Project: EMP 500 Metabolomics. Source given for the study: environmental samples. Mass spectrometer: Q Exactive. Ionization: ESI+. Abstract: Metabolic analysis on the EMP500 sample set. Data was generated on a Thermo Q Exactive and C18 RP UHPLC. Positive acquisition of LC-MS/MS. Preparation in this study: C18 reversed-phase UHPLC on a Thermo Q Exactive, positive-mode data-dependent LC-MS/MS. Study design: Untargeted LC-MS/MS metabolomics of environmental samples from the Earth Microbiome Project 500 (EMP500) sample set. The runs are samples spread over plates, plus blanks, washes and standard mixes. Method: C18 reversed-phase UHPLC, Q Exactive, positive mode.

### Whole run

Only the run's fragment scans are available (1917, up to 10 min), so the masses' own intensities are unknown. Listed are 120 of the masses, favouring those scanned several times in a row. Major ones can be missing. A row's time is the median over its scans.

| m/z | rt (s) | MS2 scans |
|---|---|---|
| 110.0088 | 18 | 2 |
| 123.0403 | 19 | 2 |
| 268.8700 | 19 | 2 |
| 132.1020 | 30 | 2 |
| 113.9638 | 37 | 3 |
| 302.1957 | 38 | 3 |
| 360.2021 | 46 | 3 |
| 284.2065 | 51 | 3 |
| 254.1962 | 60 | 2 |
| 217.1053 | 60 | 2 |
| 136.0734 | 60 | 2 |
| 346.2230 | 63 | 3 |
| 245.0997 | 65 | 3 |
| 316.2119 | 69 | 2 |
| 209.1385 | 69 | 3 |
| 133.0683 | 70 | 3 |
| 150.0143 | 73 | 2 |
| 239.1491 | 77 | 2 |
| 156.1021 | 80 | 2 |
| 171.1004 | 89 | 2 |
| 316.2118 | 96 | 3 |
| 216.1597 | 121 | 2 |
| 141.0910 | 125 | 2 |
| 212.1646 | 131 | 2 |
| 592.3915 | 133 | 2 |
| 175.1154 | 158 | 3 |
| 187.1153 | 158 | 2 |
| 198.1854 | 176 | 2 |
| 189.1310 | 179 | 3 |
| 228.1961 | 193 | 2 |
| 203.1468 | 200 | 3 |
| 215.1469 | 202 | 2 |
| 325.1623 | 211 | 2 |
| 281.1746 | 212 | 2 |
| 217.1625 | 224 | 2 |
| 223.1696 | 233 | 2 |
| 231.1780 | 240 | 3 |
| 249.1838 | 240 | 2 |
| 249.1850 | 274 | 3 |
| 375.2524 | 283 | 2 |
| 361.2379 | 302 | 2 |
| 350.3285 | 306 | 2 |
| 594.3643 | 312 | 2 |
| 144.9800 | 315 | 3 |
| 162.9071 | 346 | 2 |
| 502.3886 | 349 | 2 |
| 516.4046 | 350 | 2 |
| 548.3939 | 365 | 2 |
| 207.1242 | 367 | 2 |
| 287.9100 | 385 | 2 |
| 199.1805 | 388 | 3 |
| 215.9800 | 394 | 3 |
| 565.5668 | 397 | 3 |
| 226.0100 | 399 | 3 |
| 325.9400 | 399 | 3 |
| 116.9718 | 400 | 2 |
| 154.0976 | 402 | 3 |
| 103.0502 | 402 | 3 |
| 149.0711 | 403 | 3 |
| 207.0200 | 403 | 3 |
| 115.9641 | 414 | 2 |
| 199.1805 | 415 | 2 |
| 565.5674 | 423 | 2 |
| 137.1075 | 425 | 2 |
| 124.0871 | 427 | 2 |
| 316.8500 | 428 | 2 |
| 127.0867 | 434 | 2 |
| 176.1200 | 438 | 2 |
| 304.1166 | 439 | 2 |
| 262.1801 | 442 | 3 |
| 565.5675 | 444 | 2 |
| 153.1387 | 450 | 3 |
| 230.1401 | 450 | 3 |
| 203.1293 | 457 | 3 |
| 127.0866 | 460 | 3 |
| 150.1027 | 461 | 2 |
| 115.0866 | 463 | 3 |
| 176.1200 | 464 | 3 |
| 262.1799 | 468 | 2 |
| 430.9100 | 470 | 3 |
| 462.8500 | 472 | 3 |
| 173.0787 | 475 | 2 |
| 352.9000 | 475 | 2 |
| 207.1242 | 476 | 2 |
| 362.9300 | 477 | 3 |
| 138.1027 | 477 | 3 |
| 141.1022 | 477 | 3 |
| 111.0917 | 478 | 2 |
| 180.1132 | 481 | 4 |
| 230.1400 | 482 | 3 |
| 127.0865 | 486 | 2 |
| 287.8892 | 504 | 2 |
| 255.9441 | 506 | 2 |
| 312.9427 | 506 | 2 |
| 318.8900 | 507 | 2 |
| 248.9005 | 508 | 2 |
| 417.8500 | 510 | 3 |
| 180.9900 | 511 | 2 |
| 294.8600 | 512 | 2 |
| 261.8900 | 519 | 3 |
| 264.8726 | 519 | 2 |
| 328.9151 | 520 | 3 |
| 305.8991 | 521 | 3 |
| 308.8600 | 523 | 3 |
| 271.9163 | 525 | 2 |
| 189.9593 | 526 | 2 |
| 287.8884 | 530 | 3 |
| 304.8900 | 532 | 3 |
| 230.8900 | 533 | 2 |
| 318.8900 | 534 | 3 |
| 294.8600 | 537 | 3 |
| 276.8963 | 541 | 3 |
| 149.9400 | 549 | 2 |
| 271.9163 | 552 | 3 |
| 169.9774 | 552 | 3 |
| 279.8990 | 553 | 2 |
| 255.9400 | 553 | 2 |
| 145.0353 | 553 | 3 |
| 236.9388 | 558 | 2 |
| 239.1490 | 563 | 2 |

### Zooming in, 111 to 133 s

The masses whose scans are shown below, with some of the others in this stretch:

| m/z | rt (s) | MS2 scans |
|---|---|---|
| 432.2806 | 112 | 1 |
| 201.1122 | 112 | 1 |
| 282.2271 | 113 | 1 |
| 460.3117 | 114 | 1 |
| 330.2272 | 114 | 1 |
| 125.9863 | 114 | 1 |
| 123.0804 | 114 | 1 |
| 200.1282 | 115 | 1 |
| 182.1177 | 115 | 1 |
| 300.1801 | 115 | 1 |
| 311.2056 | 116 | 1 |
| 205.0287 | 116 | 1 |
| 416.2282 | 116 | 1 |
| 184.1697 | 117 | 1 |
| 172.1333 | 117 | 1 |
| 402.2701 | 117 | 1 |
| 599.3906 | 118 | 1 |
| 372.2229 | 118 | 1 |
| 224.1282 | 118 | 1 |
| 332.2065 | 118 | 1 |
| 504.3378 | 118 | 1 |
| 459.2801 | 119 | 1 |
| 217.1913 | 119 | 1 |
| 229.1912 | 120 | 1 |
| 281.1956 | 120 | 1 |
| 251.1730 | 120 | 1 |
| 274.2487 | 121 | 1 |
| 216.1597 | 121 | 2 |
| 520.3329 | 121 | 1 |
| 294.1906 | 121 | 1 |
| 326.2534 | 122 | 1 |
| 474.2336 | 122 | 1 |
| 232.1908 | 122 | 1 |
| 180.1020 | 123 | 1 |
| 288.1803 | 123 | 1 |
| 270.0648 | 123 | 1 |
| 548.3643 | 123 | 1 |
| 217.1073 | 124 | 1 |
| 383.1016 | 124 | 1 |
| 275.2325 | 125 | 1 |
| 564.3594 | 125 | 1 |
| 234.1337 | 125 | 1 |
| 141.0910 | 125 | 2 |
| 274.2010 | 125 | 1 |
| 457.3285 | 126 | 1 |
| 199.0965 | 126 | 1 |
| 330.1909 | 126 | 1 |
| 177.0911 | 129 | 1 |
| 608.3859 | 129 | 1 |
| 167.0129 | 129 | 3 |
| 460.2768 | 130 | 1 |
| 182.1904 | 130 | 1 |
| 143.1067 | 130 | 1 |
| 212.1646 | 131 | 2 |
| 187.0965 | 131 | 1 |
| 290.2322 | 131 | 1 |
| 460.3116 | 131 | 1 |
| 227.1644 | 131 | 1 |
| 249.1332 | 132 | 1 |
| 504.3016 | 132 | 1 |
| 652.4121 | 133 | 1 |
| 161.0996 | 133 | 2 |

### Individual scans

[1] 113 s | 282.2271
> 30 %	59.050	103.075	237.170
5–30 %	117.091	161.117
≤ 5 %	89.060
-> Ion formula probably C13H32NO5+. Confidence 0.70. Likely class: Organooxygen compounds.
Peaks: 59.050 C3H7O+; 89.060 C4H9O2+; 103.075 C5H11O2+; 117.091 C6H13O2+; 237.170 C11H25O5+

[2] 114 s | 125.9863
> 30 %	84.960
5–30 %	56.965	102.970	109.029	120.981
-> Probably not a sample metabolite as such: calcium adduct ion, CaC3H4NO2+. Confidence 0.65.

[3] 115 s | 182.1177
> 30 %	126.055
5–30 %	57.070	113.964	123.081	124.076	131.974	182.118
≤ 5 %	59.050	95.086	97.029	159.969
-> Ion C10H16NO2+, likely [M+H]+ of C10H15NO2; structure open. Confidence 0.85.
Peaks: 57.070 C4H9+; 59.050 C3H7O+; 95.086 C7H11+; 97.029 C5H5O2+; 123.081 C8H11O+; 124.076 C7H10NO+; 126.055 C6H8NO2+; 182.118 precursor

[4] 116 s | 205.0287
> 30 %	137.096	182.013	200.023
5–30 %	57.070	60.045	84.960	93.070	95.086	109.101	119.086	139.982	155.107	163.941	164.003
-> Probably not a sample metabolite as such: calcium adduct ion, CaC8H9N2O2+. Confidence 0.50.

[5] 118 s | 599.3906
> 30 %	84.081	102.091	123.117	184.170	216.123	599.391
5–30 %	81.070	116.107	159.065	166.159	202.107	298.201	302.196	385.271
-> By mass alone: 166.159 C11H20N+, 123.117 C9H15+, 84.081 C5H10N+, 81.070 C6H9+. Commonly read as 84.081 (lysine or pipecolate immonium), though other structures fit. Candidate ion formulas, none certain: C31H55N2O9+ 0.39. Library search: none.

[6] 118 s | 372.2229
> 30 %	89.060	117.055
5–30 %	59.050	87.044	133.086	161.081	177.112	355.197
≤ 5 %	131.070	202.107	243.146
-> [M+NH4]+ of C15H30O9, probably COC(=O)COCCOCCOCCOCCOCCOCCO. Confidence 0.72. Likely class: Carboxylic acids and derivatives.
Peaks: 59.050 C3H7O+; 87.044 C4H7O2+; 89.060 C4H9O2+ (piece *CCOCCO); 117.055 C5H9O3+; 131.070 C6H11O3+; 133.086 C6H13O3+ (piece *CCOCCOCCO); 161.081 C7H13O4+; 177.112 C8H17O4+ (piece *CCOCCOCCOCCO); 202.107 C9H16NO4+; 355.197 C15H31O9+
Chance of each structure for C15H30O9 [M+NH4]+: 72% COC(=O)COCCOCCOCCOCCOCCOCCO; 5% O=C(O)CCOCCOCCOCCOCCOCCOCCO; 23% none of these

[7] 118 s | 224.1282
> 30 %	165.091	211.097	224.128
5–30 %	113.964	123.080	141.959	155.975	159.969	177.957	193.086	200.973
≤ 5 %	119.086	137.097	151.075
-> Ion formula probably C12H18NO3+.

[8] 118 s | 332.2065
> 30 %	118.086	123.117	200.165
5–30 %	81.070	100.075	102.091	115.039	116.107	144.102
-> Ion formula probably C16H30NO6+. Confidence 0.68.
Peaks: 81.070 C6H9+; 100.075 C5H10NO+; 102.091 C5H12NO+; 115.039 C5H7O3+; 116.107 C6H14NO+; 118.086 C5H12NO2+; 123.117 C9H15+; 144.102 C7H14NO2+; 200.165 C11H22NO2+

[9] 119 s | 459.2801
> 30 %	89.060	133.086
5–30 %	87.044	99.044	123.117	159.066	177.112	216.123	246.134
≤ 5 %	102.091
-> Tentatively decaethylene glycol, OCCOCCOCCOCCOCCOCCOCCOCCOCCOCCO (C20H42O11, [M+H]+). Confidence 0.64. Likely class: Organooxygen compounds.
Peaks: 87.044 C4H7O2+; 89.060 C4H9O2+; 99.044 C5H7O2+; 123.117 C9H15+; 133.086 C6H13O3+; 159.066 C7H11O4+; 177.112 C8H17O4+
Chance of each structure for C20H42O11 [M+H]+: 64% decaethylene glycol, OCCOCCOCCOCCOCCOCCOCCOCCOCCOCCO; 36% none of these

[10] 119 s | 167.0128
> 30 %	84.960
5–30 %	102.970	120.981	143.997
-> Probably not a sample metabolite as such: calcium adduct ion, CaC5H7N2O2+. Confidence 0.89.

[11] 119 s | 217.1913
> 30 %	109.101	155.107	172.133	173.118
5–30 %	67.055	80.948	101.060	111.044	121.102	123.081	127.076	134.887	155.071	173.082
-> Ion formula probably C11H25N2O2+. A better scan would help confirm this. Confidence 0.85.
Peaks: 67.055 C5H7+; 101.060 C5H9O2+; 109.101 C8H13+; 111.044 C6H7O2+; 121.102 C9H13+; 172.133 C9H18NO2+

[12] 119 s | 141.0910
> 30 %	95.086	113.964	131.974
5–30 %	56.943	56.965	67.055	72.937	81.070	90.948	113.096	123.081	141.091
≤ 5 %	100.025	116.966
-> Ion C8H13O2+, likely [M+H]+ of C8H12O2; structure open. Much of the strong signal is not assigned to this ion.

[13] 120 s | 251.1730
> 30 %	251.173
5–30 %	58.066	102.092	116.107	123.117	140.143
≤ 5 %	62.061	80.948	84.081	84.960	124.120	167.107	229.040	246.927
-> Tentatively N-[6-(propanoylamino)hexyl]propanamide, CCC(=O)NCCCCCCNC(=O)CC (C12H24N2O2, [M+Na]+). Confidence 0.69. Likely class: Carboxylic acids and derivatives. This ion alone may not settle the call.
Peaks: 58.066 C3H8N+; 62.061 C2H8NO+; 84.081 C5H10N+; 102.092 C5H12NO+; 116.107 C6H14NO+; 123.117 C9H15+; 140.143 C9H18N+; 167.107 C10H15O2+; 251.173 precursor

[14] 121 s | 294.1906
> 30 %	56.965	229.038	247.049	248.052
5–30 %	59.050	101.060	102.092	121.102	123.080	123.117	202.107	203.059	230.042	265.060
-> Ion formula probably C13H28NO6+. A better scan would help confirm this. Much of the strong signal is not assigned to this ion.

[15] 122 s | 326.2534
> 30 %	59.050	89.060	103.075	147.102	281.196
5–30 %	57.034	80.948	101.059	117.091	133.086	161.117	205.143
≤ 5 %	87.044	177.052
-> Ion formula probably C15H36NO6+. Confidence 0.62.
Peaks: 57.034 C3H5O+; 59.050 C3H7O+; 87.044 C4H7O2+; 89.060 C4H9O2+; 101.059 C5H9O2+; 103.075 C5H11O2+; 117.091 C6H13O2+; 133.086 C6H13O3+; 147.102 C7H15O3+; 161.117 C8H17O3+; 281.196 C13H29O6+

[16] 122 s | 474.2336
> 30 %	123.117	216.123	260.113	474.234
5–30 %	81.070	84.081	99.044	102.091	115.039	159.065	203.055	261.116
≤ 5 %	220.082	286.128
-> Ion formula probably C22H36NO10+. Confidence 0.70.
Peaks: 81.070 C6H9+; 84.081 C5H10N+; 99.044 C5H7O2+; 102.091 C5H12NO+; 115.039 C5H7O3+; 123.117 C9H15+; 159.065 C7H11O4+; 203.055 C8H11O6+; 216.123 C10H18NO4+; 220.082 C8H14NO6+; 260.113 C11H18NO6+; 286.128 C13H20NO6+; 474.234 precursor

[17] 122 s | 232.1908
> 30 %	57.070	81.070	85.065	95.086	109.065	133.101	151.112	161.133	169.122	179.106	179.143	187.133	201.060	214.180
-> Ion formula probably C12H26NO3+. Confidence 0.79.
Peaks: 57.070 C4H9+; 81.070 C6H9+; 85.065 C5H9O+; 95.086 C7H11+; 109.065 C7H9O+; 133.101 C10H13+; 151.112 C10H15O+; 161.133 C12H17+; 169.122 C10H17O2+; 179.143 C12H19O+; 187.133 C10H19O3+; 214.180 C12H24NO2+

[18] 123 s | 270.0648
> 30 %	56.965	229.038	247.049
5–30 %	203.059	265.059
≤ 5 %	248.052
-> Probably not a sample metabolite as such: calcium adduct ion, CaC10H16NO5+. Confidence 0.78.

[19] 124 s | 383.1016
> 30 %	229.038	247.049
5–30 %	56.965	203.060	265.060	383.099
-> Candidate ion formulas, none certain: C15H19N4O6S+ 0.37. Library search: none.

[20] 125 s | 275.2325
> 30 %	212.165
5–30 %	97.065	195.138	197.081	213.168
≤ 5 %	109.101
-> Ion formula probably C14H31N2O3+. Confidence 0.51.
Peaks: 97.065 C6H9O+; 109.101 C8H13+; 212.165 C12H22NO2+

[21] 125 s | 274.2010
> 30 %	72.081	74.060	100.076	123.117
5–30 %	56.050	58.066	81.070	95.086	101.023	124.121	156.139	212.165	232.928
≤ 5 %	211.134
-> Ion C14H28NO4+, likely [M+H]+ of C14H27NO4; structure open. Confidence 0.73.
Peaks: 56.050 C3H6N+; 58.066 C3H8N+; 72.081 C4H10N+; 74.060 C3H8NO+; 81.070 C6H9+; 95.086 C7H11+; 100.076 C5H10NO+; 101.023 C4H5O3+; 123.117 C9H15+; 156.139 C9H18NO+; 211.134 C12H19O3+; 212.165 C12H22NO2+

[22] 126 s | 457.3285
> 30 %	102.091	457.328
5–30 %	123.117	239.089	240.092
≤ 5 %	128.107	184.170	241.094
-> Ion formula probably C24H45N2O6+. Confidence 0.54.
Peaks: 102.091 C5H12NO+; 123.117 C9H15+; 128.107 C7H14NO+; 184.170 C11H22NO+; 457.328 precursor

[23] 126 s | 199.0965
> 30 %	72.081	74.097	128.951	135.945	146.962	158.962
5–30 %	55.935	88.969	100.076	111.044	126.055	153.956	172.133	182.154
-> Composition C10H15O4+; not identified further. A better scan would help confirm this. Much of the strong signal is not assigned to this ion.

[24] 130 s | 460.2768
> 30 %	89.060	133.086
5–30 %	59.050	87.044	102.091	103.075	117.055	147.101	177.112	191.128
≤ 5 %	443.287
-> Ion C19H42NO11+, likely [M+NH4]+ of C19H38O11; structure open. Confidence 0.81.
Peaks: 59.050 C3H7O+; 87.044 C4H7O2+; 89.060 C4H9O2+; 103.075 C5H11O2+; 117.055 C5H9O3+; 133.086 C6H13O3+; 147.101 C7H15O3+; 177.112 C8H17O4+; 191.128 C9H19O4+
Chance of each structure for C19H38O11 [M+NH4]+: 48% O=C(O)CCOCCOCCOCCOCCOCCOCCOCCOCCO; 13% COC(=O)COCCOCCOCCOCCOCCOCCOCCOCCO; 39% none of these

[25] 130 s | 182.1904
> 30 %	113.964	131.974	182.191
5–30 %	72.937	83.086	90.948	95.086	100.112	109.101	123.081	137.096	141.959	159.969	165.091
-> Ion formula probably C12H24N+. Much of the strong signal is not assigned to this ion.

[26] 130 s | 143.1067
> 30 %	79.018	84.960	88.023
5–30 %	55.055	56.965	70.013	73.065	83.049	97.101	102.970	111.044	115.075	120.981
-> Composition C8H15O2+; not identified further. May be an in-source fragment. Much of the strong signal is not assigned to this ion.

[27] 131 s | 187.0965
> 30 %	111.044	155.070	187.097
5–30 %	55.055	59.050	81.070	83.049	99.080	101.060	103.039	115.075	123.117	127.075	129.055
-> Ion C9H15O4+, likely [M+H]+ of C9H14O4; structure open. Confidence 0.72.
Peaks: 55.055 C4H7+; 59.050 C3H7O+; 81.070 C6H9+; 83.049 C5H7O+; 99.080 C6H11O+; 101.060 C5H9O2+; 103.039 C4H7O3+; 111.044 C6H7O2+; 115.075 C6H11O2+; 127.075 C7H11O2+; 129.055 C6H9O3+; 155.070 C8H11O3+; 187.097 precursor

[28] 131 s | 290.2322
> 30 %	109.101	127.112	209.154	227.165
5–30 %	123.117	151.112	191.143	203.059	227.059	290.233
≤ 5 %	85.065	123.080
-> Ion formula probably C15H32NO4+. Confidence 0.85.
Peaks: 85.065 C5H9O+; 109.101 C8H13+; 123.080 C8H11O+; 123.117 C9H15+; 127.112 C8H15O+; 151.112 C10H15O+; 191.143 C13H19O+; 209.154 C13H21O2+; 227.165 C13H23O3+; 290.233 precursor

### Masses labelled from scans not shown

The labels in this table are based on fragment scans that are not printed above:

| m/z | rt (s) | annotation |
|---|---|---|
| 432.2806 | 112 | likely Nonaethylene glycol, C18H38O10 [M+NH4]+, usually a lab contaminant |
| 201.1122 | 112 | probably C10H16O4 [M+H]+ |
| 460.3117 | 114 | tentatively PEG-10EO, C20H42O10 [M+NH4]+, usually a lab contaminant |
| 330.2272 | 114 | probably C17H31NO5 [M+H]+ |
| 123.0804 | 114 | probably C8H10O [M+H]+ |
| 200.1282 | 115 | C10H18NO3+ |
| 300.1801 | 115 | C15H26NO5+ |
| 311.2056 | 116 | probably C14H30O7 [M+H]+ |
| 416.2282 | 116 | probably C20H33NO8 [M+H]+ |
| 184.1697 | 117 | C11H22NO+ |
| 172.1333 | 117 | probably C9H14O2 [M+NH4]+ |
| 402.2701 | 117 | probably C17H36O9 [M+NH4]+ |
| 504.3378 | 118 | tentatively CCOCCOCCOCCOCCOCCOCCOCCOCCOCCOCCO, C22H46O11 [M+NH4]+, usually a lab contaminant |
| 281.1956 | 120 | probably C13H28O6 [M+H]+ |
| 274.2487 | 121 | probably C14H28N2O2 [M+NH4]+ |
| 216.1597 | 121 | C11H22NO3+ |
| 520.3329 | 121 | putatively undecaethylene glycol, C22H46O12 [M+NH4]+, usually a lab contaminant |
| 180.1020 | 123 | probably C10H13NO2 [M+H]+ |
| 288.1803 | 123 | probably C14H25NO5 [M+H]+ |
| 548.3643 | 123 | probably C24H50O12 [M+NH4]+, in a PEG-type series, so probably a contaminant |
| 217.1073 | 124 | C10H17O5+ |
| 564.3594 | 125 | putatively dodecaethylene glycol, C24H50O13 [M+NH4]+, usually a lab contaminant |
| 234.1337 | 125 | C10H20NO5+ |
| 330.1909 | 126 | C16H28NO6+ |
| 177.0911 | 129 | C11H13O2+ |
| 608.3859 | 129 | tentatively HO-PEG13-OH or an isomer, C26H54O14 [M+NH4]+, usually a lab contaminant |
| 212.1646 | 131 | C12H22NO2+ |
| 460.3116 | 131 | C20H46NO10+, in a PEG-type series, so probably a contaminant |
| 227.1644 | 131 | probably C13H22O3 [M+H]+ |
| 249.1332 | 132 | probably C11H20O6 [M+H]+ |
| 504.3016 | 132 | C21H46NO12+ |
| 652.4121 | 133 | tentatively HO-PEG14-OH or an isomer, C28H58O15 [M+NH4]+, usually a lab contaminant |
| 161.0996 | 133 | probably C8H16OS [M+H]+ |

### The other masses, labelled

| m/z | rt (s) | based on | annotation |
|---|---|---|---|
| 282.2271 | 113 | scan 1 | tentatively C13H32NO5+ |
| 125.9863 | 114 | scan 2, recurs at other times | probably a calcium adduct ion (perhaps background, or a peak's tail) |
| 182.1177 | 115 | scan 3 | probably C10H15NO2 [M+H]+ |
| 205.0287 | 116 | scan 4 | probably a calcium adduct ion |
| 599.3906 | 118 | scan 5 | unlabelled |
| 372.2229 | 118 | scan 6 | likely COC(=O)COCCOCCOCCOCCOCCOCCO, C15H30O9 [M+NH4]+, usually a lab contaminant |
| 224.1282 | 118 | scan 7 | tentatively C12H18NO3+ |
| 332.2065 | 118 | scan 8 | tentatively C16H30NO6+ |
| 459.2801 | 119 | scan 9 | tentatively decaethylene glycol, C20H42O11 [M+H]+, usually a lab contaminant |
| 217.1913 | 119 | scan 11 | tentatively C11H25N2O2+ |
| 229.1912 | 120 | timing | probably [M+H]+ of the molecule that gives 251.1730 (tentatively N-[6-(propanoylamino)hexyl]propanamide) |
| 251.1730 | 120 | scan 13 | tentatively N-[6-(propanoylamino)hexyl]propanamide, C12H24N2O2 [M+Na]+ |
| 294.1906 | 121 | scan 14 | tentatively C13H28NO6+ (the spectrum may be mixed) |
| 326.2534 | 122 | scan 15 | tentatively C15H36NO6+ |
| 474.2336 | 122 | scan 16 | tentatively C22H36NO10+ |
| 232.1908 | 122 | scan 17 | tentatively C12H26NO3+ |
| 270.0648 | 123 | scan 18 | probably a calcium adduct ion |
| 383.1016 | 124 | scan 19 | unlabelled |
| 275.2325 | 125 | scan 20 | tentatively C14H31N2O3+ |
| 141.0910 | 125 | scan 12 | probably C8H12O2 [M+H]+ (the spectrum may be mixed) |
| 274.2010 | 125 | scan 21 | probably C14H27NO4 [M+H]+ |
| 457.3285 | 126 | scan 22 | tentatively C24H45N2O6+ |
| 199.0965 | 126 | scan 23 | probably C10H15O4+ (the spectrum may be mixed) |
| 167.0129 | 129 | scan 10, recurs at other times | probably a calcium adduct ion (perhaps background, or a peak's tail) |
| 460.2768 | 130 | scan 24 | probably C19H38O11 [M+NH4]+ |
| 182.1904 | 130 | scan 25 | tentatively C12H24N+ (the spectrum may be mixed) |
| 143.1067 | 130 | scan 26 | probably C8H15O2+ (the spectrum may be mixed) |
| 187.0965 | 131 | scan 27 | probably C9H14O4 [M+H]+ |
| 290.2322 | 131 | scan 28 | tentatively C15H32NO4+ |

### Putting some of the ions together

- At 120 s, 2 masses probably come from one molecule, tentatively N-[6-(propanoylamino)hexyl]propanamide (C12H24N2O2): 251.1730 [M+Na]+ and 229.1912 [M+H]+.